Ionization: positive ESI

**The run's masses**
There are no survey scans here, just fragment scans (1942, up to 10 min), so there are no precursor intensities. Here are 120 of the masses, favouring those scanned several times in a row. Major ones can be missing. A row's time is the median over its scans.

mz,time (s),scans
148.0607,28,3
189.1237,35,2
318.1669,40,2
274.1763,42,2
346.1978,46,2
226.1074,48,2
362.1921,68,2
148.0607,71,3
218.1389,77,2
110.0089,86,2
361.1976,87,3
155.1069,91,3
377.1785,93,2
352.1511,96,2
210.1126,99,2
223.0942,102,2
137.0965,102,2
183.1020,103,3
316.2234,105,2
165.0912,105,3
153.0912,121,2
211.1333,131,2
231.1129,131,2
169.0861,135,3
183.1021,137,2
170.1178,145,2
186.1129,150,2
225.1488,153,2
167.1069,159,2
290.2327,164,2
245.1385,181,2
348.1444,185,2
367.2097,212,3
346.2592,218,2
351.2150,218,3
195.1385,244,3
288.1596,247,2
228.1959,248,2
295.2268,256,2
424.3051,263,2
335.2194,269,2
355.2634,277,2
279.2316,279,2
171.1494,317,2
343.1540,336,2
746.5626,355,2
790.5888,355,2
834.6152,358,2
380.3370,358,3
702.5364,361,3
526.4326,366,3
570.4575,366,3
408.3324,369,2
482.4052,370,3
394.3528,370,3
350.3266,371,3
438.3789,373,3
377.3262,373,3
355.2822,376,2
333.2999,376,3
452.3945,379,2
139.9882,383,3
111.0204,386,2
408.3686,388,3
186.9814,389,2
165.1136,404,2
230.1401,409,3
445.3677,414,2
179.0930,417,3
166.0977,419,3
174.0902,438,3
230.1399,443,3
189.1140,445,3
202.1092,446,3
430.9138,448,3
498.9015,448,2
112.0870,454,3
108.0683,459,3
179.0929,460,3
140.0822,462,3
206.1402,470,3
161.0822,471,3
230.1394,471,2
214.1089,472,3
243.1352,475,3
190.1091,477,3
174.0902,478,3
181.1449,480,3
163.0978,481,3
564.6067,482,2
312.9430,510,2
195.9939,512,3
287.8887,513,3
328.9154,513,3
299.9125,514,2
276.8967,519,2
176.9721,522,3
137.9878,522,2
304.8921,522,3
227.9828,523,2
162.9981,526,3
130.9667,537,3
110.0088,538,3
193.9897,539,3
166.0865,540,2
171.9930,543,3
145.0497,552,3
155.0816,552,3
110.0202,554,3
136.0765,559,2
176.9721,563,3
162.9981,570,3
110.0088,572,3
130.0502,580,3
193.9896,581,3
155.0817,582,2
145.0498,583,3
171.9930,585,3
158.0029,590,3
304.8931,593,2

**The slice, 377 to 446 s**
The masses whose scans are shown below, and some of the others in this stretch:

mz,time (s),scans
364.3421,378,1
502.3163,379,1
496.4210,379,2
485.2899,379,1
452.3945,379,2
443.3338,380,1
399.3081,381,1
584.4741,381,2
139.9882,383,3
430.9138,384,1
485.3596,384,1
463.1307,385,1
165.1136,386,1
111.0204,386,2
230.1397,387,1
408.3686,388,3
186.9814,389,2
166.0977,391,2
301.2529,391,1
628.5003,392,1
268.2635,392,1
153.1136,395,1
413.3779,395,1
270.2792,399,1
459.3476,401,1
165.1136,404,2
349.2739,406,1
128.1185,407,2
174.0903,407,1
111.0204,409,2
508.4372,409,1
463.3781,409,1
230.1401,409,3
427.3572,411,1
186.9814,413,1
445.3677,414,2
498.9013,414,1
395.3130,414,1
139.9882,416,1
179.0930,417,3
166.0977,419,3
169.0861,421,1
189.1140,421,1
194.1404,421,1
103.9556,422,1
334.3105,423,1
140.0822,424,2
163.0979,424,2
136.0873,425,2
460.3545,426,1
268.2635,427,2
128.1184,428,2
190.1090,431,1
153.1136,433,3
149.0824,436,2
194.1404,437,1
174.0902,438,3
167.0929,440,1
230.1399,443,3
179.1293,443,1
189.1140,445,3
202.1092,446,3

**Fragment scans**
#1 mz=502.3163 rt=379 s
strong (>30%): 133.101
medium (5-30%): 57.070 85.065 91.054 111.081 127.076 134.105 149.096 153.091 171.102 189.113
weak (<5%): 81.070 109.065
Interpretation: Level 3: C29H40O6 | [M+NH4]+ | CCCc1ccc(C2OC(C(O)CO)C3OC(c4ccc(CCC)cc4)OC(CCC)C3O2)cc1 or isomer.
Annotated peaks: 85.065 = C5H9O+ | 91.054 = C7H7+ | 109.065 = C7H9O+ | 133.101 = C10H13+ | 149.096 = C10H13O+ | 153.091 = C9H13O2+ | 171.102 = C9H15O3+ | 189.113 = C9H17O4+

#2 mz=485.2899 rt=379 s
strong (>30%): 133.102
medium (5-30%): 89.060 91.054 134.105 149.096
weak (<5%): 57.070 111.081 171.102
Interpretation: Elutes with scan 1, and the two masses fit one molecule, C29H40O6, as [M+NH4]+ there and [M+H]+ here. Level 3: C29H40O6 | [M+H]+ | CCCc1ccc(C2OC(C(O)CO)C3OC(c4ccc(CCC)cc4)OC(CCC)C3O2)cc1 or isomer.
Annotated peaks: 91.054 = C7H7+ | 111.081 = C7H11O+ | 133.102 = C10H13+ | 149.096 = C10H13O+

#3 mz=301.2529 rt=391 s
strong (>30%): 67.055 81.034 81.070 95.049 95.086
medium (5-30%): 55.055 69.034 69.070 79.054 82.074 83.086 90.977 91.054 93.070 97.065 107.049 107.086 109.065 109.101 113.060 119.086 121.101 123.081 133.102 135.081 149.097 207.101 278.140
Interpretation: Ion formula C21H33O+; adduct and structure open.
Annotated peaks: 55.055 = C4H7+ | 67.055 = C5H7+ | 69.034 = C4H5O+ | 69.070 = C5H9+ | 79.054 = C6H7+ | 81.034 = C5H5O+ | 81.070 = C6H9+ | 83.086 = C6H11+ | 91.054 = C7H7+ | 93.070 = C7H9+ | 95.049 = C6H7O+ | 95.086 = C7H11+ | 97.065 = C6H9O+ | 107.049 = C7H7O+ | 107.086 = C8H11+ | 109.065 = C7H9O+ | 109.101 = C8H13+ | 119.086 = C9H11+ | 121.101 = C9H13+ | 123.081 = C8H11O+ | 133.102 = C10H13+ | 135.081 = C9H11O+ | 149.097 = C10H13O+
Ranked candidates: 2-[(1E,8Z,11Z)-heptadeca-1,8,11-trienyl]furan, CCCCCC=CCC=CCCCCCC=Cc1ccco1 as [M+H]+ (44%) | 1,4-Epoxy-16-hydroxyheneicos-1,3,12,14-tetraene, CCCCCC(O)C=CC=CCCCCCCCc1ccco1 as [M+H-H2O]+ (9%) | none of these (47%)

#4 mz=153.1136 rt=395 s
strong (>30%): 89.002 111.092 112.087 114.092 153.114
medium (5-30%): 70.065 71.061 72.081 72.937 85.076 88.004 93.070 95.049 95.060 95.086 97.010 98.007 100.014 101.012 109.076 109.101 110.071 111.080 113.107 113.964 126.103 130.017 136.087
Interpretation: Ion formula C7H13N4+; adduct and structure open.
Annotated peaks: 70.065 = C4H8N+ (C3H5N3 lost) | 71.061 = C3H7N2+ (C4H6N2 lost) | 72.081 = C4H10N+ (C3H3N3 lost) | 85.076 = C4H9N2+ (C3H4N2 lost) | 95.060 = C5H7N2+ (C2H6N2 lost) | 109.076 = C6H9N2+ (CH4N2 lost) | 110.071 = C5H8N3+ (C2H5N lost) | 111.092 = C6H11N2+ (CH2N2 lost) | 112.087 = C5H10N3+ (C2H3N lost) | 113.107 = C6H13N2+ (CN2 lost) | 126.103 = C6H12N3+ (HCN lost) | 136.087 = C7H10N3+ (NH3 lost) | 153.114 = C7H13N4+ (precursor)

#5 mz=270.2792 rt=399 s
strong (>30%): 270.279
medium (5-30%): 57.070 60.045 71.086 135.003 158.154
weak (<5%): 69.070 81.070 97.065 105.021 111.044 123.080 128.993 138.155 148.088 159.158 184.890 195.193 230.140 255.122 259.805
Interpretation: Ion C17H36NO+, likely [M+H]+ of C17H35NO; structure open.
Annotated peaks: 57.070 = C4H9+ | 60.045 = C2H6NO+ | 69.070 = C5H9+ | 71.086 = C5H11+ | 81.070 = C6H9+ | 97.065 = C6H9O+ | 158.154 = C9H20NO+ | 270.279 = C17H36NO+ (precursor)
Ranked candidates for C17H35NO [M+H]+: N,N-bis(2-ethylhexyl)formamide, CCCCC(CC)CN(C=O)CC(CC)CCCC (23%) | N-octylnonanamide, CCCCCCCCNC(=O)CCCCCCCC (6%) | N,N-dioctylformamide, CCCCCCCCN(C=O)CCCCCCCC (4%) | none of these (67%)

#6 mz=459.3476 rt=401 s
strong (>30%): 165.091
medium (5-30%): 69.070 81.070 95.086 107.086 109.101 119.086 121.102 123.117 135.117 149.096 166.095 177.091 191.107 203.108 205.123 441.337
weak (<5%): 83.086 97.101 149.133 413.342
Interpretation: Ion formula C29H47O4+; adduct and structure open.
Annotated peaks: 69.070 = C5H9+ | 81.070 = C6H9+ | 83.086 = C6H11+ | 95.086 = C7H11+ | 97.101 = C7H13+ | 107.086 = C8H11+ | 109.101 = C8H13+ | 119.086 = C9H11+ | 121.102 = C9H13+ | 123.117 = C9H15+ | 135.117 = C10H15+ | 149.096 = C10H13O+ | 149.133 = C11H17+ | 165.091 = C10H13O2+ | 177.091 = C11H13O2+ | 191.107 = C12H15O2+ | 203.108 = C13H15O2+ | 205.123 = C13H17O2+ | 413.342 = C28H45O2+ (CH2O2 lost) | 441.337 = C29H45O3+ (H2O lost)

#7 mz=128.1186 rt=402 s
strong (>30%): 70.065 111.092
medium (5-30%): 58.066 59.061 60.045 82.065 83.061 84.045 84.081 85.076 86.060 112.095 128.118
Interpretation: Ion formula C6H14N3+; adduct and structure open.
Annotated peaks: 58.066 = C3H8N+ (C3H6N2 lost) | 59.061 = C2H7N2+ (C4H7N lost) | 70.065 = C4H8N+ (C2H6N2 lost) | 82.065 = C5H8N+ (CH6N2 lost) | 83.061 = C4H7N2+ (C2H7N lost) | 84.081 = C5H10N+ (CH4N2 lost) | 85.076 = C4H9N2+ (C2H5N lost) | 111.092 = C6H11N2+ (NH3 lost) | 128.118 = C6H14N3+ (precursor)
Ranked candidates for C6H13N3 [M+H]+: 2-(2-methyl-4,5-dihydroimidazol-1-yl)ethanamine, CC1=NCCN1CCN (10%) | none of these (90%)

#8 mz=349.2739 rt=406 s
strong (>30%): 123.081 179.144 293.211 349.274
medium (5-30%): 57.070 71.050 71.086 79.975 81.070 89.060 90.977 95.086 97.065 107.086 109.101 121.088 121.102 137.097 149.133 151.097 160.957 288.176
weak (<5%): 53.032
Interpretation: Ion formula C22H37O3+; adduct and structure open.
Annotated peaks: 57.070 = C4H9+ | 71.050 = C4H7O+ | 71.086 = C5H11+ | 81.070 = C6H9+ | 95.086 = C7H11+ | 97.065 = C6H9O+ | 107.086 = C8H11+ | 109.101 = C8H13+ | 121.102 = C9H13+ | 123.081 = C8H11O+ | 137.097 = C9H13O+ | 149.133 = C11H17+ | 179.144 = C12H19O+ | 293.211 = C18H29O3+ (C4H8 lost) | 349.274 = C22H37O3+ (precursor)
Ranked candidates for C22H36O3 [M+H]+: 12,15-Epoxy-13,14-dimethyleicosa-10,12,14-trienoic acid, CCCCCc1oc(C=CCCCCCCCCC(=O)O)c(C)c1C (15%) | CC(=O)OC1CCC2(C)C(CCC3C2CCC2(C)C3CCC2(C)O)C1 (11%) | CC(=O)OCCC(C)CCC1(C)C(C)CCC2(C)C(C=O)=CCCC21 (4%) | none of these (70%)

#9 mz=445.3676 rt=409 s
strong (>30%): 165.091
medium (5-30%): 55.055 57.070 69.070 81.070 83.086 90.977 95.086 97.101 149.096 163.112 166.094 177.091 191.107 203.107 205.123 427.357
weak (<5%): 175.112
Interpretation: Ion formula C29H49O3+; adduct and structure open. Class: Prenol lipids.
Annotated peaks: 55.055 = C4H7+ | 57.070 = C4H9+ | 69.070 = C5H9+ | 81.070 = C6H9+ | 83.086 = C6H11+ | 95.086 = C7H11+ | 97.101 = C7H13+ | 149.096 = C10H13O+ | 163.112 = C11H15O+ | 165.091 = C10H13O2+ | 175.112 = C12H15O+ | 177.091 = C11H13O2+ | 191.107 = C12H15O2+ | 203.107 = C13H15O2+ | 205.123 = C13H17O2+ | 427.357 = C29H47O2+ (H2O lost)

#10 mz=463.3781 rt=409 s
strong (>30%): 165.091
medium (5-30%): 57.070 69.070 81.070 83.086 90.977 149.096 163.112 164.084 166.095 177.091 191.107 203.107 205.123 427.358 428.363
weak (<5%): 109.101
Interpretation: [M+H]+ of C29H50O4; a weak lead is Cc1c(C)c2c(c(C)c1O)CCC(C)(CCCC(C)CCCC(C)(O)CCCC(C)(C)O)O2 or something close to it.
Annotated peaks: 57.070 = C4H9+ | 69.070 = C5H9+ | 81.070 = C6H9+ | 83.086 = C6H11+ | 109.101 = C8H13+ | 149.096 = C10H13O+ | 163.112 = C11H15O+ | 165.091 = C10H13O2+ | 177.091 = C11H13O2+ | 191.107 = C12H15O2+ | 203.107 = C13H15O2+ | 205.123 = C13H17O2+ | 427.358 = C29H47O2+ (2 H2O lost)
Ranked candidates for C29H50O4 [M+H]+: Cc1c(C)c2c(c(C)c1O)CCC(C)(CCCC(C)CCCC(C)(O)CCCC(C)(C)O)O2 (15%) | Cc1c(C)c2c(c(C)c1O)CCC(C)(CCCC(C)CC(O)CC(C)CCCC(C)(C)O)O2 (5%) | none of these (80%)

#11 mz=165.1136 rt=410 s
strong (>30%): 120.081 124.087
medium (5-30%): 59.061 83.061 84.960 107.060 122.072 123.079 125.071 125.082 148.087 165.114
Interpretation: Ion formula C8H13N4+; adduct and structure open.
Annotated peaks: 59.061 = C2H7N2+ | 83.061 = C4H7N2+ (C4H6N2 lost) | 107.060 = C6H7N2+ (C2H6N2 lost) | 122.072 = C6H8N3+ (C2H5N lost) | 124.087 = C6H10N3+ (C2H3N lost) | 125.082 = C5H9N4+ (C3H4 lost) | 148.087 = C8H10N3+ (NH3 lost) | 165.114 = C8H13N4+ (precursor)

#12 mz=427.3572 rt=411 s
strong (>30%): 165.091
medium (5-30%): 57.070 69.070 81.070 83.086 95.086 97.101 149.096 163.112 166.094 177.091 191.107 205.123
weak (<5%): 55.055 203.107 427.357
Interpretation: Comes out with scan 10, and together they fit one molecule, C29H50O4, as [M+H]+ there and [M+H-2H2O]+ here. That would make the ion C29H47O2+.
Annotated peaks: 55.055 = C4H7+ | 57.070 = C4H9+ | 69.070 = C5H9+ | 81.070 = C6H9+ | 83.086 = C6H11+ | 95.086 = C7H11+ | 97.101 = C7H13+ | 149.096 = C10H13O+ | 163.112 = C11H15O+ | 165.091 = C10H13O2+ | 177.091 = C11H13O2+ | 191.107 = C12H15O2+ | 203.107 = C13H15O2+ | 205.123 = C13H17O2+ | 427.357 = C29H47O2+ (precursor)

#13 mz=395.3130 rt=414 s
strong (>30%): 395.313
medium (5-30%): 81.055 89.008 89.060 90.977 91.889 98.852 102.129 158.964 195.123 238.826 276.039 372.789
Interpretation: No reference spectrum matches. No formula scored well. Small ions: 102.129 C6H16N+, 89.060 C4H9O2+. Commonly read as 89.060 (polyethylene glycol unit), though other structures fit.

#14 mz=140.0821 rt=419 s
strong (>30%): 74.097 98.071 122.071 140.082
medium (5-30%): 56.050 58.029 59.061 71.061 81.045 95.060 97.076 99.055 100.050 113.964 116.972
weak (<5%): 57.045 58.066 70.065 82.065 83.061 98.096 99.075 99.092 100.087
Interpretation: Ion C6H10N3O+, likely [M+H]+ of C6H9N3O; structure open.
Annotated peaks: 56.050 = C3H6N+ (C3H4N2O lost) | 57.045 = C2H5N2+ (C4H5NO lost) | 58.029 = C2H4NO+ (C4H6N2 lost) | 58.066 = C3H8N+ (C3H2N2O lost) | 59.061 = C2H7N2+ (C4H3NO lost) | 70.065 = C4H8N+ (C2H2N2O lost) | 71.061 = C3H7N2+ (C3H3NO lost) | 81.045 = C4H5N2+ (C2H5NO lost) | 82.065 = C5H8N+ (CH2N2O lost) | 83.061 = C4H7N2+ (C2H3NO lost) | 95.060 = C5H7N2+ (CH3NO lost) | 97.076 = C5H9N2+ (HNCO lost) | 98.071 = C4H8N3+ (C2H2O lost) | 99.055 = C4H7N2O+ (C2H3N lost) | 100.050 = C3H6N3O+ (C3H4 lost) | 122.071 = C6H8N3+ (H2O lost) | 140.082 = C6H10N3O+ (precursor)

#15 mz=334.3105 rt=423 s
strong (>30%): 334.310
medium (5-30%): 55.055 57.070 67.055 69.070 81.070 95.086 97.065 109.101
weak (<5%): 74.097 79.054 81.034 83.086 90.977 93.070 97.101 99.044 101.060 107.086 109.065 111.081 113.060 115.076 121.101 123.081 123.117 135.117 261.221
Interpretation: Ion formula C22H40NO+; adduct and structure open. Class: Fatty Acyls.
Annotated peaks: 55.055 = C4H7+ | 57.070 = C4H9+ | 67.055 = C5H7+ | 69.070 = C5H9+ | 74.097 = C4H12N+ | 79.054 = C6H7+ | 81.034 = C5H5O+ | 81.070 = C6H9+ | 83.086 = C6H11+ | 93.070 = C7H9+ | 95.086 = C7H11+ | 97.065 = C6H9O+ | 97.101 = C7H13+ | 107.086 = C8H11+ | 109.065 = C7H9O+ | 109.101 = C8H13+ | 111.081 = C7H11O+ | 121.101 = C9H13+ | 123.081 = C8H11O+ | 123.117 = C9H15+ | 135.117 = C10H15+ | 261.221 = C18H29O+ (C4H11N lost) | 334.310 = C22H40NO+ (precursor)

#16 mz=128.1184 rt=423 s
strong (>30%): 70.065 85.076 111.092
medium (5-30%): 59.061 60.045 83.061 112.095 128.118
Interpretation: Ion formula C6H14N3+; adduct and structure open.
Annotated peaks: 59.061 = C2H7N2+ (C4H7N lost) | 70.065 = C4H8N+ (C2H6N2 lost) | 83.061 = C4H7N2+ (C2H7N lost) | 85.076 = C4H9N2+ (C2H5N lost) | 111.092 = C6H11N2+ (NH3 lost) | 128.118 = C6H14N3+ (precursor)
Ranked candidates for C6H13N3 [M+H]+: 2-(2-methyl-4,5-dihydroimidazol-1-yl)ethanamine, CC1=NCCN1CCN (10%) | none of these (90%)

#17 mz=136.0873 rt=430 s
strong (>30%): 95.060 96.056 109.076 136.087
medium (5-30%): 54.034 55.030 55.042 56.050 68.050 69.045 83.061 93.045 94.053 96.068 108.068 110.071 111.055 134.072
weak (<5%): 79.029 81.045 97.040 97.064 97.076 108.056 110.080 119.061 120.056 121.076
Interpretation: Ion formula C7H10N3+; adduct and structure open.
Annotated peaks: 54.034 = C3H4N+ (C4H6N2 lost) | 55.030 = C2H3N2+ (C5H7N lost) | 56.050 = C3H6N+ (C4H4N2 lost) | 68.050 = C4H6N+ (C3H4N2 lost) | 69.045 = C3H5N2+ (C4H5N lost) | 79.029 = C4H3N2+ (C3H7N lost) | 81.045 = C4H5N2+ (C3H5N lost) | 83.061 = C4H7N2+ (C3H3N lost) | 93.045 = C5H5N2+ (C2H5N lost) | 94.053 = C5H6N2+• | 95.060 = C5H7N2+ (C2H3N lost) | 96.056 = C4H6N3+ (C3H4 lost) | 97.076 = C5H9N2+ (C2HN lost) | 108.056 = C5H6N3+ (C2H4 lost) | 108.068 = C6H8N2+• | 109.076 = C6H9N2+ (HCN lost) | 110.071 = C5H8N3+ (C2H2 lost) | 119.061 = C7H7N2+ (NH3 lost) | 120.056 = C6H6N3+ (CH4 lost) | 136.087 = C7H10N3+ (precursor)

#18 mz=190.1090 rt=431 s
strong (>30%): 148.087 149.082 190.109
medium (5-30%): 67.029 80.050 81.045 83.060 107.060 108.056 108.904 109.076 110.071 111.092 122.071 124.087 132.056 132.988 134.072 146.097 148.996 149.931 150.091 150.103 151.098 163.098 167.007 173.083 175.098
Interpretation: Ion formula C9H12N5+; adduct and structure open.
Annotated peaks: 67.029 = C3H3N2+ | 80.050 = C5H6N+ | 81.045 = C4H5N2+ | 83.060 = C4H7N2+ | 107.060 = C6H7N2+ (C3H5N3 lost) | 108.056 = C5H6N3+ (C4H6N2 lost) | 109.076 = C6H9N2+ (C3H3N3 lost) | 110.071 = C5H8N3+ (C4H4N2 lost) | 122.071 = C6H8N3+ (C3H4N2 lost) | 124.087 = C6H10N3+ (C3H2N2 lost) | 132.056 = C7H6N3+ (C2H6N2 lost) | 134.072 = C7H8N3+ (C2H4N2 lost) | 148.087 = C8H10N3+ (CH2N2 lost) | 149.082 = C7H9N4+ (C2H3N lost) | 150.091 = C7H10N4+• | 150.103 = C8H12N3+ (CN2 lost) | 151.098 = C7H11N4+ (C2HN lost) | 163.098 = C8H11N4+ (HCN lost) | 173.083 = C9H9N4+ (NH3 lost) | 190.109 = C9H12N5+ (precursor)

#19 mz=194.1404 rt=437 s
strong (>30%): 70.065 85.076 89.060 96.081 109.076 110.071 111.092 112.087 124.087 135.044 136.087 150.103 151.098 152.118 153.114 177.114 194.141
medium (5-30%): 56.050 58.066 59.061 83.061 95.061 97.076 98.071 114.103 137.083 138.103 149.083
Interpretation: Ion formula C9H16N5+; adduct and structure open.
Annotated peaks: 56.050 = C3H6N+ | 58.066 = C3H8N+ | 59.061 = C2H7N2+ | 70.065 = C4H8N+ | 83.061 = C4H7N2+ | 85.076 = C4H9N2+ | 95.061 = C5H7N2+ (C4H9N3 lost) | 96.081 = C6H10N+ (C3H6N4 lost) | 97.076 = C5H9N2+ (C4H7N3 lost) | 98.071 = C4H8N3+ (C5H8N2 lost) | 109.076 = C6H9N2+ (C3H7N3 lost) | 110.071 = C5H8N3+ (C4H8N2 lost) | 111.092 = C6H11N2+ (C3H5N3 lost) | 112.087 = C5H10N3+ (C4H6N2 lost) | 114.103 = C5H12N3+ (C4H4N2 lost) | 124.087 = C6H10N3+ (C3H6N2 lost) | 136.087 = C7H10N3+ (C2H6N2 lost) | 137.083 = C6H9N4+ (C3H7N lost) | 138.103 = C7H12N3+ (C2H4N2 lost) | 149.083 = C7H9N4+ (C2H7N lost) | 150.103 = C8H12N3+ (CH4N2 lost) | 151.098 = C7H11N4+ (C2H5N lost) | 152.118 = C8H14N3+ (CH2N2 lost) | 153.114 = C7H13N4+ (C2H3N lost) | 194.141 = C9H16N5+ (precursor)

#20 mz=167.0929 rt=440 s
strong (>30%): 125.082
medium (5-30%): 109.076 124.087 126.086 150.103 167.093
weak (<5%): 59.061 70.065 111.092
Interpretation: Ion C7H11N4O+, likely [M+H]+ of C7H10N4O; structure open. Class: Organonitrogen compounds.
Annotated peaks: 59.061 = C2H7N2+ | 70.065 = C4H8N+ (C3H3N3O lost) | 109.076 = C6H9N2+ (CH2N2O lost) | 111.092 = C6H11N2+ (CN2O lost) | 124.087 = C6H10N3+ (HNCO lost) | 125.082 = C5H9N4+ (C2H2O lost) | 167.093 = C7H11N4O+ (precursor)
Ranked candidates for C7H10N4O [M+H]+: CC(=O)Nc1nc(C)nc(C)n1 (in silico) (6%) | CC(=O)Nc1nnc(C)c(C)n1 (in silico) (5%) | N-[6-(methylamino)pyrimidin-4-yl]acetamide, CNc1cc(NC(C)=O)ncn1 (4%) | none of these (85%)

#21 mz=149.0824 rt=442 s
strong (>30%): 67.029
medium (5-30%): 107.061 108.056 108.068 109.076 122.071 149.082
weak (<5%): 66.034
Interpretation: Ion formula C7H9N4+; adduct and structure open.
Annotated peaks: 66.034 = C4H4N+ (C3H5N3 lost) | 67.029 = C3H3N2+ (C4H6N2 lost) | 107.061 = C6H7N2+ (CH2N2 lost) | 108.056 = C5H6N3+ (C2H3N lost) | 108.068 = C6H8N2+• | 109.076 = C6H9N2+ (CN2 lost) | 122.071 = C6H8N3+ (HCN lost) | 149.082 = C7H9N4+ (precursor)

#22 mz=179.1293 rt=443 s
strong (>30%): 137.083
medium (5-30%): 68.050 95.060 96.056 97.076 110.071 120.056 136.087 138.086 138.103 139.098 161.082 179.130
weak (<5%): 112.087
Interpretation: Ion formula C9H15N4+; adduct and structure open.
Annotated peaks: 68.050 = C4H6N+ | 95.060 = C5H7N2+ (C4H8N2 lost) | 96.056 = C4H6N3+ (C5H9N lost) | 97.076 = C5H9N2+ (C4H6N2 lost) | 110.071 = C5H8N3+ (C4H7N lost) | 112.087 = C5H10N3+ (C4H5N lost) | 120.056 = C6H6N3+ (C3H9N lost) | 136.087 = C7H10N3+ (C2H5N lost) | 137.083 = C6H9N4+ (C3H6 lost) | 138.103 = C7H12N3+ (C2H3N lost) | 139.098 = C6H11N4+ (C3H4 lost) | 179.130 = C9H15N4+ (precursor)

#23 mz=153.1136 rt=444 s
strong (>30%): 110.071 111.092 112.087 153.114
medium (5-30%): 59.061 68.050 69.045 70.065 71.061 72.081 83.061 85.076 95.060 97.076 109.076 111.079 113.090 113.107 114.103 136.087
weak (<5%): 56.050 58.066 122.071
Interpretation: Ion formula C7H13N4+; adduct and structure open.
Annotated peaks: 56.050 = C3H6N+ (C4H7N3 lost) | 58.066 = C3H8N+ (C4H5N3 lost) | 59.061 = C2H7N2+ (C5H6N2 lost) | 68.050 = C4H6N+ (C3H7N3 lost) | 69.045 = C3H5N2+ (C4H8N2 lost) | 70.065 = C4H8N+ (C3H5N3 lost) | 71.061 = C3H7N2+ (C4H6N2 lost) | 72.081 = C4H10N+ (C3H3N3 lost) | 83.061 = C4H7N2+ (C3H6N2 lost) | 85.076 = C4H9N2+ (C3H4N2 lost) | 95.060 = C5H7N2+ (C2H6N2 lost) | 97.076 = C5H9N2+ (C2H4N2 lost) | 109.076 = C6H9N2+ (CH4N2 lost) | 110.071 = C5H8N3+ (C2H5N lost) | 111.092 = C6H11N2+ (CH2N2 lost) | 112.087 = C5H10N3+ (C2H3N lost) | 113.107 = C6H13N2+ (CN2 lost) | 114.103 = C5H12N3+ (C2HN lost) | 122.071 = C6H8N3+ (CH5N lost) | 136.087 = C7H10N3+ (NH3 lost) | 153.114 = C7H13N4+ (precursor)

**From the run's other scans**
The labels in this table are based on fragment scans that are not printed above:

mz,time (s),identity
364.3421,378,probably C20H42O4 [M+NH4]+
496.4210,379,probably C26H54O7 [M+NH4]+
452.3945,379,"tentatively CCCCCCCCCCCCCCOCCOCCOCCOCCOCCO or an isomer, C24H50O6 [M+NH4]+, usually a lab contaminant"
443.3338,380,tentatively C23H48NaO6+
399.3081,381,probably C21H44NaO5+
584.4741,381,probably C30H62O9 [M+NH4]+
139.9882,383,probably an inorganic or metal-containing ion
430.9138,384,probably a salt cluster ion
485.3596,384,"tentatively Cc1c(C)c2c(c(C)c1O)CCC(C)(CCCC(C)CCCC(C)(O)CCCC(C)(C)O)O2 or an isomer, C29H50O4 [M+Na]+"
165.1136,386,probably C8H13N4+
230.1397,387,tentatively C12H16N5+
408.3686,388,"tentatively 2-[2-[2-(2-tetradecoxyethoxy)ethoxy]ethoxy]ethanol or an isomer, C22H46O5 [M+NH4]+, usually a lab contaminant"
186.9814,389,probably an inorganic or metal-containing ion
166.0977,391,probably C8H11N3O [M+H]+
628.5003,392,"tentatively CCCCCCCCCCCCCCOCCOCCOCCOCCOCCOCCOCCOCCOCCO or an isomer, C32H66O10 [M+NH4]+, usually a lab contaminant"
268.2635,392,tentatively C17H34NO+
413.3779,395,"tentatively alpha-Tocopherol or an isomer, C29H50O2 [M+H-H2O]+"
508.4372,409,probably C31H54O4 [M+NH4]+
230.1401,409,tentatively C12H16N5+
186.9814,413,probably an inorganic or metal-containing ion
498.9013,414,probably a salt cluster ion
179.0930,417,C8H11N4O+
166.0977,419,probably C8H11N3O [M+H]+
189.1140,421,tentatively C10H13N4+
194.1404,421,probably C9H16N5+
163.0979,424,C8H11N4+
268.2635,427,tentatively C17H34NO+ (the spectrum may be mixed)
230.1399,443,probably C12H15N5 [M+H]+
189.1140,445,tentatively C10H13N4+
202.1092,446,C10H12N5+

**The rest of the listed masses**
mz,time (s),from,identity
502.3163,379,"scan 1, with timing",probably [M+NH4]+ of the molecule that gives 485.2899 (C29H40O6)
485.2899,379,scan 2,"tentatively CCCc1ccc(C2OC(C(O)CO)C3OC(c4ccc(CCC)cc4)OC(CCC)C3O2)cc1 or an isomer, C29H40O6 [M+H]+"
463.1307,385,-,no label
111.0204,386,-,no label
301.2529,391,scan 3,C21H33O+
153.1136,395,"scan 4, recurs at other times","C7H13N4+ (perhaps background, or a peak's tail)"
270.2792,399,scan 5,probably C17H35NO [M+H]+
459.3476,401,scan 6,C29H47O4+
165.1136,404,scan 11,C8H13N4+
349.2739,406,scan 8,C22H37O3+
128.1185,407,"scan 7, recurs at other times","C6H14N3+ (perhaps background, or a peak's tail)"
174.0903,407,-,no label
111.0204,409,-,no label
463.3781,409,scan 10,"tentatively Cc1c(C)c2c(c(C)c1O)CCC(C)(CCCC(C)CCCC(C)(O)CCCC(C)(C)O)O2 or an isomer, C29H50O4 [M+H]+"
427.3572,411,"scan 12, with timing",probably [M+H-2H2O]+ of the molecule that gives 463.3781 (C29H50O4)
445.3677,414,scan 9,C29H49O3+
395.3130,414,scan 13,no label
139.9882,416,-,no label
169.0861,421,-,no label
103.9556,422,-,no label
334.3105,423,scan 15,C22H40NO+
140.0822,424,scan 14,probably C6H9N3O [M+H]+
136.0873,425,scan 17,C7H10N3+
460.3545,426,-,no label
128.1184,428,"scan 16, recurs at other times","C6H14N3+ (perhaps background, or a peak's tail)"
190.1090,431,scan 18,C9H12N5+
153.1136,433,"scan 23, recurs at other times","C7H13N4+ (perhaps background, or a peak's tail)"
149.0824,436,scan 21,C7H9N4+
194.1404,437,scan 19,C9H16N5+
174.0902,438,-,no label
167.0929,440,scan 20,probably C7H10N4O [M+H]+
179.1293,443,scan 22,C9H15N4+

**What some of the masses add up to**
- At 379 s, 2 masses probably come from one molecule, tentatively CCCc1ccc(C2OC(C(O)CO)C3OC(c4ccc(CCC)cc4)OC(CCC)C3O2)cc1 or an isomer (C29H40O6): 485.2899 [M+H]+ and 502.3163 [M+NH4]+.
- At 409 s, 2 masses probably come from one molecule, tentatively Cc1c(C)c2c(c(C)c1O)CCC(C)(CCCC(C)CCCC(C)(O)CCCC(C)(C)O)O2 or an isomer (C29H50O4): 463.3781 [M+H]+ and 427.3572 [M+H-2H2O]+.